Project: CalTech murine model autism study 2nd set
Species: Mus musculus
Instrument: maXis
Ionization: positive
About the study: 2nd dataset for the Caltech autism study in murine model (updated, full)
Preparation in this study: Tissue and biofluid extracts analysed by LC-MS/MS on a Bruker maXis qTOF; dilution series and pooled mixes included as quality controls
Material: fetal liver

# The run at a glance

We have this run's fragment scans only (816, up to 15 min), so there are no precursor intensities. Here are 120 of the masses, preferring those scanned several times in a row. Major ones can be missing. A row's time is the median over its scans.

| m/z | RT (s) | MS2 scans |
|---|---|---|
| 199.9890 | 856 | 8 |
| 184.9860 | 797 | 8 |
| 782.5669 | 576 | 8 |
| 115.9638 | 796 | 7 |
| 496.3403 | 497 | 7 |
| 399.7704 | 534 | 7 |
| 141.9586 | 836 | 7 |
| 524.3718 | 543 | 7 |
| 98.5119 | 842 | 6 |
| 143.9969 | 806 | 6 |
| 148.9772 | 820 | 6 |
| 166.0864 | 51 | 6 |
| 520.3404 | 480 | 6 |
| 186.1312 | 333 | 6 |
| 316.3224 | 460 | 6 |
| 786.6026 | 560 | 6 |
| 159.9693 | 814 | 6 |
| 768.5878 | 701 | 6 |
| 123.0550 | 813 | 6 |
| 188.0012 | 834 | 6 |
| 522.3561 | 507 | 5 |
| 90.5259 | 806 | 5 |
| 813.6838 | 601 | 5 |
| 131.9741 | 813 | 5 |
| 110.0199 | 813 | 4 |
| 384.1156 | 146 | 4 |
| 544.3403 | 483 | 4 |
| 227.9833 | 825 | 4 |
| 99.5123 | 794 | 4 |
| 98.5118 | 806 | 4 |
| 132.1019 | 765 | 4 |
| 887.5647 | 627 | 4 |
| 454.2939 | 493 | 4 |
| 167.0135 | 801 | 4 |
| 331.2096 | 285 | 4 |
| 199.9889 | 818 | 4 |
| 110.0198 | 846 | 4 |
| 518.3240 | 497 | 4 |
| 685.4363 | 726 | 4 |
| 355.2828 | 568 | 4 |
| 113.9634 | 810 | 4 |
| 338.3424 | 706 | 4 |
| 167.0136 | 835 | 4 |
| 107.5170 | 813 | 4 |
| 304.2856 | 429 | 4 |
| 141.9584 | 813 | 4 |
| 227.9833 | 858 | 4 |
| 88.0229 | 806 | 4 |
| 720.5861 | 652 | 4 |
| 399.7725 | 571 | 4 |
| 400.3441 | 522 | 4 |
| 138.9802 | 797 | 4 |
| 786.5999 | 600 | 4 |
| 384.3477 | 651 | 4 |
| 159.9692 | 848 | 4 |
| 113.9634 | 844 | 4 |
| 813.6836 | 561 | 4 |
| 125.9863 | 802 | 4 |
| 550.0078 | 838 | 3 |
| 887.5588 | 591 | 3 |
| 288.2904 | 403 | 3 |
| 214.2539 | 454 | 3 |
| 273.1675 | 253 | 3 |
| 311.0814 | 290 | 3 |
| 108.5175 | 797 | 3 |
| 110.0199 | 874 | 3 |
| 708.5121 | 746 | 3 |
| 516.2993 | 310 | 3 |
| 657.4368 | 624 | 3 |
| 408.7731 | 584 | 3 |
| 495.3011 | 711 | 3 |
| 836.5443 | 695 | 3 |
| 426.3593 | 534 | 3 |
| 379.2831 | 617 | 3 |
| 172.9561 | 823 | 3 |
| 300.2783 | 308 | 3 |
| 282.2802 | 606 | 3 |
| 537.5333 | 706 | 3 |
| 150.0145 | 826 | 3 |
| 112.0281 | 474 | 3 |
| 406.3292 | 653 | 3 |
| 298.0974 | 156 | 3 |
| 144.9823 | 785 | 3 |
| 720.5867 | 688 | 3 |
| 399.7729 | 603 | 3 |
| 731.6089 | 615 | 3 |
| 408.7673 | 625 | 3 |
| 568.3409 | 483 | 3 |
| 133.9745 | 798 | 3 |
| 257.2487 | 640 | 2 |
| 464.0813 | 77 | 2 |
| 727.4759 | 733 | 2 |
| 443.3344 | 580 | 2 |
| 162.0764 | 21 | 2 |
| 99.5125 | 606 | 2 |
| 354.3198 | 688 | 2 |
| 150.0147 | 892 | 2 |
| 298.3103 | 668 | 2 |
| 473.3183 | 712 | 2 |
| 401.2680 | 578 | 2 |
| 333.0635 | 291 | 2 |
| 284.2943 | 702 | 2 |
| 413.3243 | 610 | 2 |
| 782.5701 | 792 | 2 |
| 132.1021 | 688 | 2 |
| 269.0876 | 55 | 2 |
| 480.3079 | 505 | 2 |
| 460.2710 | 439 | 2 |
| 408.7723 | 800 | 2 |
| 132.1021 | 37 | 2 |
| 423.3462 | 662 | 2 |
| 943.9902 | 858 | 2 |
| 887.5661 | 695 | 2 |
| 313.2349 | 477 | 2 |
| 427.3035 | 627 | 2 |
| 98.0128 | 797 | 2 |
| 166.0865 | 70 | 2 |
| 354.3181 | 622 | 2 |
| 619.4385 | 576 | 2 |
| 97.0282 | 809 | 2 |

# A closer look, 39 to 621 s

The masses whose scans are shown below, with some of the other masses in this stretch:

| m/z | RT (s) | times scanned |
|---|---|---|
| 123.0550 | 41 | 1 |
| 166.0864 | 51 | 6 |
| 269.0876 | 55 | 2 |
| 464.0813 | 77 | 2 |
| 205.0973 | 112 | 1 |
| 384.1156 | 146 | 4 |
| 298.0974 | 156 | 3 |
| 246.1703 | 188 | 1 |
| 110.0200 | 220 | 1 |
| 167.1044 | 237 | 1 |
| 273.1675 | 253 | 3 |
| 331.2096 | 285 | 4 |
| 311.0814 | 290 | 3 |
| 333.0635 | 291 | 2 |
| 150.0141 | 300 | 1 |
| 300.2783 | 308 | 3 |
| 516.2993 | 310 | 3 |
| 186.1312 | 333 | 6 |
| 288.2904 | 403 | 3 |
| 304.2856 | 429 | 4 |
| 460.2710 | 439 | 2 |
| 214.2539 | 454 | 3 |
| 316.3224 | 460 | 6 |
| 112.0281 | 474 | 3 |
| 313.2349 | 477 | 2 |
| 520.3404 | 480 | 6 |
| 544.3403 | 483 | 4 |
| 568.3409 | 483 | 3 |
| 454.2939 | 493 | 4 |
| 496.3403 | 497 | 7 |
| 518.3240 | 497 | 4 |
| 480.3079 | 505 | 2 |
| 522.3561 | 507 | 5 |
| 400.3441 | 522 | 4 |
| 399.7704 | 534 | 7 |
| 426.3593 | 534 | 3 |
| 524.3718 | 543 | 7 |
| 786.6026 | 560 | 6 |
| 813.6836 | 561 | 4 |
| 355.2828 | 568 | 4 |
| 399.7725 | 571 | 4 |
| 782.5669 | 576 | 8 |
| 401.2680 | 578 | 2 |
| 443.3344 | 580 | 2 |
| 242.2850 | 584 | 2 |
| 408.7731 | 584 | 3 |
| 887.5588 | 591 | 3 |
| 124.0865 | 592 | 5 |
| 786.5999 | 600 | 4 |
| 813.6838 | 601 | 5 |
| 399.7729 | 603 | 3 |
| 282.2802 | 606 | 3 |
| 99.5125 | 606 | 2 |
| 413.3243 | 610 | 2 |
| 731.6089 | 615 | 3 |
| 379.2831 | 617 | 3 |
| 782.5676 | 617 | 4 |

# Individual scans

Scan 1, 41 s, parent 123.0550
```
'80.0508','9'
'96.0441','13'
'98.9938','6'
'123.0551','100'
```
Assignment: C6H7N2O+; most likely C6H6N2O as [M+H]+. No structure assigned. Estimated probability 0.98.
Assigned peaks: 80.0508 C5H6N+ | 96.0441 C5H6NO+ | 123.0551 C6H7N2O+ (precursor)
Chance of each structure for C6H6N2O [M+H]+: Nicotinamide, NC(=O)c1cccnc1: 48% | Isonicotinamide, NC(=O)c1ccncc1: 23% | 6-ethenyl-1H-pyrimidin-2-one, C=Cc1ccnc(=O)[nH]1: 6% | none of these: 23%

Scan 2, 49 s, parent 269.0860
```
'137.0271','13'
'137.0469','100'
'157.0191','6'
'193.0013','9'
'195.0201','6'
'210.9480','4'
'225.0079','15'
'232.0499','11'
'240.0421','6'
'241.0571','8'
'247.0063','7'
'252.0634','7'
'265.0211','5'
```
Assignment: [M+H]+ of C10H12N4O5, probably Inosine, O=c1nc[nH]c2c1ncn2C1OC(CO)C(O)C1O. This scan alone may not settle the call. Estimated probability 0.76.
Assigned peaks: 137.0469 C5H5N4O+ (piece *n1cnc2c(=O)nc[nH]c21) | 241.0571 C8H9N4O5+ | 252.0634 C10H10N3O5+
Chance of each structure for C10H12N4O5 [M+H]+: Inosine, O=c1nc[nH]c2c1ncn2C1OC(CO)C(O)C1O: 76% | none of these: 24%

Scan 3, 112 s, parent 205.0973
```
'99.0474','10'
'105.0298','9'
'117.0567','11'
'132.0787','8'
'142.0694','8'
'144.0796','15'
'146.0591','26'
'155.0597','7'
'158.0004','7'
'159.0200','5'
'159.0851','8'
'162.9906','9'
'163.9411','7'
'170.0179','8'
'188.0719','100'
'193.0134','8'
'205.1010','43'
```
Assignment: C11H13N2O2+; most likely C11H12N2O2 as [M+H]+. No structure assigned. Estimated probability 0.92.
Assigned peaks: 117.0567 C8H7N+• | 146.0591 C9H8NO+ | 155.0597 C10H7N2+ | 188.0719 C11H10NO2+
Chance of each structure for C11H12N2O2 [M+H]+: Tryptophan, NC(Cc1c[nH]c2ccccc12)C(=O)O: 29% | none of these: 71%

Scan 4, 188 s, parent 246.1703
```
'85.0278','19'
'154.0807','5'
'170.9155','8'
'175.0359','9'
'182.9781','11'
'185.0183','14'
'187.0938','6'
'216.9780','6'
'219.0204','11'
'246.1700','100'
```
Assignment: Best ion formula, uncertain: C12H24NO4+.

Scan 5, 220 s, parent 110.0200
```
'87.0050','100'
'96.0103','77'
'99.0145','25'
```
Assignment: Likely inorganic or metal-containing ion. This scan alone may not settle the call. Estimated probability 0.71.

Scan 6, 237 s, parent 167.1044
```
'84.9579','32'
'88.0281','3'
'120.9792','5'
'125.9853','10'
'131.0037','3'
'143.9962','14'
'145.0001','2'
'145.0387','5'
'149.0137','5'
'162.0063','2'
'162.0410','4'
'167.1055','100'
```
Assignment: Ion formula C8H16NaO2+; adduct and structure open. Another ion of the same compound would help confirm this.

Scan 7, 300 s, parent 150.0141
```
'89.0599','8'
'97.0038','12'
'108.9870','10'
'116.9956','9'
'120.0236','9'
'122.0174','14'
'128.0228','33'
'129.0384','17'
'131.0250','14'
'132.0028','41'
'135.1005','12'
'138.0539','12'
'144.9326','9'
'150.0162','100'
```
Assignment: Neutral losses: H2O to 132.0028.

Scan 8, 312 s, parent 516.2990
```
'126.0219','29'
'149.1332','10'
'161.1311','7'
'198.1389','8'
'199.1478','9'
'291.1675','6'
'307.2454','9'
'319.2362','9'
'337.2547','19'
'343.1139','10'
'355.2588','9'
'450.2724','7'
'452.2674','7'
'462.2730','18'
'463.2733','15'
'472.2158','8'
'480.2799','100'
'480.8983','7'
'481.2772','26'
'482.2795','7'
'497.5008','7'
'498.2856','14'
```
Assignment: C26H46NO7S+; most likely C26H45NO7S as [M+H]+. No structure assigned. Estimated probability 0.99.
Assigned peaks: 126.0219 C2H8NO3S+ | 149.1332 C11H17+ | 199.1478 C15H19+ | 307.2454 C20H35S+ | 463.2733 C23H43O7S+ | 480.2799 C26H42NO5S+ | 498.2856 C26H44NO6S+
Chance of each structure for C26H45NO7S [M+H]+: taurohyocholic acid, CC(CCC(=O)NCCS(=O)(=O)O)C1CCC2C3C(O)C(O)C4CC(O)CCC4(C)C3CCC12C: 8% | CC(CCC(=O)NCCS(=O)(=O)O)C1CCC2C3(O)CCC4CC(O)CCC4(C)C3CC(O)C12C: 3% | none of these: 89%

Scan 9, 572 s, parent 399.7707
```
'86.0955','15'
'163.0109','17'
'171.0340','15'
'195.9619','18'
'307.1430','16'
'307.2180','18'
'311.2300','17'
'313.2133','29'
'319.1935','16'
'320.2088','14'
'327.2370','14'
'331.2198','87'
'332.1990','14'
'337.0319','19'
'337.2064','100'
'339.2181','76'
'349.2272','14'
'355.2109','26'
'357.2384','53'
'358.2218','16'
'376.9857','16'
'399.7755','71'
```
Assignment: Unassigned.

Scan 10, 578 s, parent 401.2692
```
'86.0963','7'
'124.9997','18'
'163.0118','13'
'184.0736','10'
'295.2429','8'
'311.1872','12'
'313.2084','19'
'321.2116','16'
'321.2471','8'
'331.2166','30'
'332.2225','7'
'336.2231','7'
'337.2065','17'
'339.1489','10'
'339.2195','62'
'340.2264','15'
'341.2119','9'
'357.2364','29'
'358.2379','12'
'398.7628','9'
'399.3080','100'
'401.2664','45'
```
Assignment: No confident match or formula.

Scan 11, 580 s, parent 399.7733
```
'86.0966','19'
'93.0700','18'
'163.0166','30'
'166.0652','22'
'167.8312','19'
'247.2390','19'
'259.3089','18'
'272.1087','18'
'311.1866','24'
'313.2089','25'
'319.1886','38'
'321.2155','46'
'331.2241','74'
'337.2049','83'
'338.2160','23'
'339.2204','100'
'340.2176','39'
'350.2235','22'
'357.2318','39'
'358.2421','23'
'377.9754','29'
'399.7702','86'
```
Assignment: No annotation.

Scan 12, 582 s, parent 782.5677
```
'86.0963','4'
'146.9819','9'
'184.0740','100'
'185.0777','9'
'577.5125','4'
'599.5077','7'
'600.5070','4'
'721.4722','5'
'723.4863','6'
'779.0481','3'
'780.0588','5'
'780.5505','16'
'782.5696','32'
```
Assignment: Best ion formula, uncertain: C44H81NO8P+. Estimated probability 0.70. Likely class: Glycerophospholipids.
Assigned peaks: 86.0963 C5H12N+ | 184.0740 C5H15NO4P+ | 782.5696 C44H81NO8P+ (precursor)

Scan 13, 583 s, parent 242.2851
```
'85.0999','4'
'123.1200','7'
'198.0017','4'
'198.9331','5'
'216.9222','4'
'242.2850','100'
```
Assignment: Ion formula C16H36N+; adduct and structure open.

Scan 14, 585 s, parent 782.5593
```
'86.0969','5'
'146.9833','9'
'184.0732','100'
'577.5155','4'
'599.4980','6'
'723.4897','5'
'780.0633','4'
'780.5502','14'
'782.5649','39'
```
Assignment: Likely the lipid PC 36:5 (C44H78NO8P, [M+H]+). The selected precursor is its M+2 isotope peak. Estimated probability 0.76.

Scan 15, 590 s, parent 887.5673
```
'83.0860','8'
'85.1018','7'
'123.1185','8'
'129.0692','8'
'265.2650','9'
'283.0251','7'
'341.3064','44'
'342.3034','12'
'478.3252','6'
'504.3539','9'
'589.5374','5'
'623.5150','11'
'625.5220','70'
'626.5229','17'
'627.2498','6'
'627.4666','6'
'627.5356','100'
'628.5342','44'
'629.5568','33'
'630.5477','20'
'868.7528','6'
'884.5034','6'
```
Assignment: C47H84O13P+; most likely C47H83O13P as [M+H]+. No structure assigned. Estimated probability 0.75. Likely class: Glycerophospholipids.
Assigned peaks: 83.0860 C6H11+ | 85.1018 C6H13+ | 129.0692 C10H9+ | 341.3064 C21H41O3+ | 627.5356 C41H71O4+

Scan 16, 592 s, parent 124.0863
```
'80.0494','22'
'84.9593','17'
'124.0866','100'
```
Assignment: C6H10N3+; most likely C6H9N3 as [M+H]+. No structure assigned. This scan alone may not settle the call. Estimated probability 0.81.
Assigned peaks: 80.0494 C5H6N+ | 124.0866 C6H10N3+ (precursor)
Chance of each structure for C6H9N3 [M+H]+: benzene-1,3,5-triamine, Nc1cc(N)cc(N)c1: 22% | benzene-1,2,4-triamine, Nc1ccc(N)c(N)c1: 5% | none of these: 73%

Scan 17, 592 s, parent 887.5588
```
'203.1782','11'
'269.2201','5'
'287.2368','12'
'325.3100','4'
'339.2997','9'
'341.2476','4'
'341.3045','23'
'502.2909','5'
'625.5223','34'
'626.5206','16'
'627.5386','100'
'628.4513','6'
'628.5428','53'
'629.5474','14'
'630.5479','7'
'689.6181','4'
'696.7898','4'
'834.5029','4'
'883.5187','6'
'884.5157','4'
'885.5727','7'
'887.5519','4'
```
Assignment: C47H84O13P+; most likely C47H83O13P as [M+H]+. No structure assigned. Estimated probability 0.71. Likely class: Glycerophospholipids.
Assigned peaks: 203.1782 C15H23+ | 287.2368 C20H31O+ | 325.3100 C21H41O2+ | 341.3045 C21H41O3+ | 627.5386 C41H71O4+ | 628.5428 C41H72O4+•

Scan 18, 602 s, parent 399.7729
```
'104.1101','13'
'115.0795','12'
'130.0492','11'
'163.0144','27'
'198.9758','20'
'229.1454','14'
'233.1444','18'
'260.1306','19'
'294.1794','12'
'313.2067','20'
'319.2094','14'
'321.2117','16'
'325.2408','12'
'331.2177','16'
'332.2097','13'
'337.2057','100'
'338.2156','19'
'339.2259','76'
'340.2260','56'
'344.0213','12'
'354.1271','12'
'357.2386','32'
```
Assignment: Unknown.

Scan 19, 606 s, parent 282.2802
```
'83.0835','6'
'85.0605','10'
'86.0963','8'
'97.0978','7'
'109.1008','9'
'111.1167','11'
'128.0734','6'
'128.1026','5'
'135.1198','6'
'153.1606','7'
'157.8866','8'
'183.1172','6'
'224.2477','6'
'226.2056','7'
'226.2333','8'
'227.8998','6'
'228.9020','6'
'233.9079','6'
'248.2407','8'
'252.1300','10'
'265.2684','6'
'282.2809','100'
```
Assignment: Best ion formula, uncertain: C18H36NO+.

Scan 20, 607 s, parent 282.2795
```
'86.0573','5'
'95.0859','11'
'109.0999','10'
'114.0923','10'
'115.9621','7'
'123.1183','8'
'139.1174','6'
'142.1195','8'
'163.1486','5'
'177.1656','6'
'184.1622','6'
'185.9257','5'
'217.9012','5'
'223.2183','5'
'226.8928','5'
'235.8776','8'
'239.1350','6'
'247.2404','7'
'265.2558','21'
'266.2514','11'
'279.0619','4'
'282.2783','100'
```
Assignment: Ion formula C18H36NO+; adduct and structure open.

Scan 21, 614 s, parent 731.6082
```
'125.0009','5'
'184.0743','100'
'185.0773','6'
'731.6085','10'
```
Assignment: Level 3: SM 36:1;O2 | C41H83N2O6P | [M+H]+.
Assigned peaks: 125.0009 C2H6O4P+ | 184.0743 C5H15NO4P+ | 731.6085 C41H84N2O6P+ (precursor)

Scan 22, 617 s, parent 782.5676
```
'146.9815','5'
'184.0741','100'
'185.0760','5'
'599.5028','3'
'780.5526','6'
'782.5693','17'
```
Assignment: Best ion formula, uncertain: C44H81NO8P+. Estimated probability 0.70.
Assigned peaks: 184.0741 C5H15NO4P+ | 782.5693 C44H81NO8P+ (precursor)

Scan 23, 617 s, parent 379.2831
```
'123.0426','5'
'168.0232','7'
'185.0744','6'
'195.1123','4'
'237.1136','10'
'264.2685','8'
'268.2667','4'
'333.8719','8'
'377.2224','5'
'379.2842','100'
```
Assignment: Ion formula C21H40NaO4+; adduct and structure open. Another ion of the same compound would help confirm this.

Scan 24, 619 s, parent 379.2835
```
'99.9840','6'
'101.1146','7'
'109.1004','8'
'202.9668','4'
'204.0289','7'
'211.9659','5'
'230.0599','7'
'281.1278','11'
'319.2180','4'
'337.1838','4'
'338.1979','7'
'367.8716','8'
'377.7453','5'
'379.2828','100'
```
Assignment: Ion formula C21H40NaO4+; adduct and structure open. Another ion of the same compound would help confirm this.

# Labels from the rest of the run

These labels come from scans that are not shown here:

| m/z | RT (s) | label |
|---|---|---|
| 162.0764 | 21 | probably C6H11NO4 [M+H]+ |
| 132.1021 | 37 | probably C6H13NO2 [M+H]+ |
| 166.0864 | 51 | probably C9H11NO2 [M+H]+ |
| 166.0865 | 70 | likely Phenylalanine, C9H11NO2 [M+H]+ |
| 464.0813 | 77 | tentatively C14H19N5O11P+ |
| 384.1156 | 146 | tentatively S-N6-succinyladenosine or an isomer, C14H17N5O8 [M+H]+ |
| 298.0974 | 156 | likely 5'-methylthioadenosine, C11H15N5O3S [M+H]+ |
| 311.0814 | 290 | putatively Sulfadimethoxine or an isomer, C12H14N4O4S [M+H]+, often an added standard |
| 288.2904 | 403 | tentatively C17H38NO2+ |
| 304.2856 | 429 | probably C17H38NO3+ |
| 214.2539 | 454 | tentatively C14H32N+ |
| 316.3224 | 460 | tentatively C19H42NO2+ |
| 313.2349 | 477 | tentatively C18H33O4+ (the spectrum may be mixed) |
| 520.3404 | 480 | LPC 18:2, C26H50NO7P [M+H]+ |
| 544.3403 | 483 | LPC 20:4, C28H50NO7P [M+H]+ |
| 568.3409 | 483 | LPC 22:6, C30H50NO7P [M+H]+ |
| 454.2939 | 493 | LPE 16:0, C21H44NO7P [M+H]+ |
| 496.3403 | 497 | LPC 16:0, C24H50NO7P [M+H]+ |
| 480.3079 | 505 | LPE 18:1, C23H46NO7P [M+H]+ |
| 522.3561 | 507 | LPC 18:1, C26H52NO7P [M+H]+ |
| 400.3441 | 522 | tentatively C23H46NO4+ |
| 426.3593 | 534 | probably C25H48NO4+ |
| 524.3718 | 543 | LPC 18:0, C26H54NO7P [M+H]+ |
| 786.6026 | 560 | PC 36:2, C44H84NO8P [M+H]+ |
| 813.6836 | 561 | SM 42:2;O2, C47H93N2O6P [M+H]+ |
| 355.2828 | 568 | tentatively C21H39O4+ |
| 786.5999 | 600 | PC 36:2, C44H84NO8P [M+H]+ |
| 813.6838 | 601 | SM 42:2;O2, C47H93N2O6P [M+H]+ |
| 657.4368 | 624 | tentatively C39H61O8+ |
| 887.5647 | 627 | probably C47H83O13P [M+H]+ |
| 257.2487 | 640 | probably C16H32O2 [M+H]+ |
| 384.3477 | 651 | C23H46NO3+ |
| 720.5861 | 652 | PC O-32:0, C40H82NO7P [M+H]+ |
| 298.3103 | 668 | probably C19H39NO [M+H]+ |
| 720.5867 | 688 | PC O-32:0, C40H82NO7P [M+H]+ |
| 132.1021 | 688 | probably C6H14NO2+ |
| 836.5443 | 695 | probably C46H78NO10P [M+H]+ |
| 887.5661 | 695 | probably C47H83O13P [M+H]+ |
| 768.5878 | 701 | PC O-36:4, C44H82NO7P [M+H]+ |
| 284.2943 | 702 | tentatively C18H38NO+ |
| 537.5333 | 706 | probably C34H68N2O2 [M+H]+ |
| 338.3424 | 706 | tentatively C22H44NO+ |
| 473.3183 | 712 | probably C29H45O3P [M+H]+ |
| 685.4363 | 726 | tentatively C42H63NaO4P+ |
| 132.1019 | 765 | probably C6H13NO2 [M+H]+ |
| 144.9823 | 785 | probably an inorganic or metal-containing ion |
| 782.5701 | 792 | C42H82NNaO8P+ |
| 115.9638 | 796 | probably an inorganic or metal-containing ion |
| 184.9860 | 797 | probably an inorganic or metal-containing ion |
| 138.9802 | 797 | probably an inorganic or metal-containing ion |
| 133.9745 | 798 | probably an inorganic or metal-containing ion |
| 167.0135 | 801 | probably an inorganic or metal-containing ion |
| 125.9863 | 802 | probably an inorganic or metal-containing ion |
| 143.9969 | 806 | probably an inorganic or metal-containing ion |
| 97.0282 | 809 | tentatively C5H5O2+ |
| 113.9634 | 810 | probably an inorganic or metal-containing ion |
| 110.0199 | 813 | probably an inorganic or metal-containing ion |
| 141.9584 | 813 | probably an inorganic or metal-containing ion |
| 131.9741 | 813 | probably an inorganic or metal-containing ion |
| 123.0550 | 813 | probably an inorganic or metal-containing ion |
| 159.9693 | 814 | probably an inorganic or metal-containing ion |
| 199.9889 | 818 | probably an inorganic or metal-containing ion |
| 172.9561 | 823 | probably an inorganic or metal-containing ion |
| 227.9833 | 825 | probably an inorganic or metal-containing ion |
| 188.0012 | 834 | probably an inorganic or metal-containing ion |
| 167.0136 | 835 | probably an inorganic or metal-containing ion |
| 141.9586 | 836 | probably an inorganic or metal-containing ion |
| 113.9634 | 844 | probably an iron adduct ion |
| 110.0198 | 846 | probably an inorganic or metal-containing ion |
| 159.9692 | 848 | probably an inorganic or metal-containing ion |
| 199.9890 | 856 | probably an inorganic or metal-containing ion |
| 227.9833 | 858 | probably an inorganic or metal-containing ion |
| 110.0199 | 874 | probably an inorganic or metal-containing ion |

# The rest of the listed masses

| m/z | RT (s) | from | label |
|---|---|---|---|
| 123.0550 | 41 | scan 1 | probably C6H6N2O [M+H]+ |
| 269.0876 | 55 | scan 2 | likely Inosine, C10H12N4O5 [M+H]+ |
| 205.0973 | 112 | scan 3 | probably C11H12N2O2 [M+H]+ |
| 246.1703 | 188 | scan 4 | tentatively C12H24NO4+ |
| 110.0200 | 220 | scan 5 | probably an inorganic or metal-containing ion |
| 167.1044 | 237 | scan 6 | probably C8H16NaO2+ |
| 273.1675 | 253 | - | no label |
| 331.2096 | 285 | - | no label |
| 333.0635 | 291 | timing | probably [M+Na]+ of the molecule that gives 311.0814 (putatively Sulfadimethoxine or an isomer), often an added standard |
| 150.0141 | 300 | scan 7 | no label |
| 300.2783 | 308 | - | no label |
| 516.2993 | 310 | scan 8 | probably C26H45NO7S [M+H]+ |
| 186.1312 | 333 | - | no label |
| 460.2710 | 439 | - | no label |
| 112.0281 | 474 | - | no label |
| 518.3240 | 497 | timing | probably [M+Na]+ of the molecule that gives 496.3403 (LPC 16:0) |
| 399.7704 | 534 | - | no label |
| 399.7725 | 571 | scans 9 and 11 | no label |
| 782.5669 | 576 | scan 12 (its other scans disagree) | tentatively C44H81NO8P+ |
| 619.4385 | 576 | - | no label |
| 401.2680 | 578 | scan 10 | no label |
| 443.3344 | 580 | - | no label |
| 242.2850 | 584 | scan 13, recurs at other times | probably C16H36N+ (perhaps background, or a peak's tail) |
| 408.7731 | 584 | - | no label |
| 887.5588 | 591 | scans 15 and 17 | probably C47H83O13P [M+H]+ |
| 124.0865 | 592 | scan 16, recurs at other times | probably C6H9N3 [M+H]+ (perhaps background, or a peak's tail) |
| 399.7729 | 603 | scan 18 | no label |
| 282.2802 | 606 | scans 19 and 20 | tentatively C18H36NO+ |
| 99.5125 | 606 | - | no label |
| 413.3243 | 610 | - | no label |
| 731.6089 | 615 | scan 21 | SM 36:1;O2, C41H83N2O6P [M+H]+ |
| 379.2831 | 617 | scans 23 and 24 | probably C21H40NaO4+ |
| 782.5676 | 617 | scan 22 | tentatively C44H81NO8P+ |
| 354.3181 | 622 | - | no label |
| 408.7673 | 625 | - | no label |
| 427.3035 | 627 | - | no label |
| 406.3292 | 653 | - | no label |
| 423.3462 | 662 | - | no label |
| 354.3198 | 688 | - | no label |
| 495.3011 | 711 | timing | probably [M+Na]+ of the molecule that gives 473.3183 (C29H45O3P) |
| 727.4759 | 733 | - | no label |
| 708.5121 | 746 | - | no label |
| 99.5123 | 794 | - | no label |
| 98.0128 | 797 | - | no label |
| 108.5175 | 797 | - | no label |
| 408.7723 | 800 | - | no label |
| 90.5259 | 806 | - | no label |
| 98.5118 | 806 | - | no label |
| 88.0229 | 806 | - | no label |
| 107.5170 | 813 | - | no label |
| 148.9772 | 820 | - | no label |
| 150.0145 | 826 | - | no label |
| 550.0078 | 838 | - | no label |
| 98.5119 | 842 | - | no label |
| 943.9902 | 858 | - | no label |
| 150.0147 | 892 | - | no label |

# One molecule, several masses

- At 290 s, 2 masses probably come from one molecule, putatively Sulfadimethoxine or an isomer (C12H14N4O4S), often an added standard: 311.0814 [M+H]+ and 333.0635 [M+Na]+.
- At 497 s, 2 masses probably come from one molecule, LPC 16:0 (C24H50NO7P): 496.3403 [M+H]+ and 518.3240 [M+Na]+.
- At 712 s, 2 masses probably come from one molecule, C29H45O3P: 473.3183 [M+H]+ and 495.3011 [M+Na]+.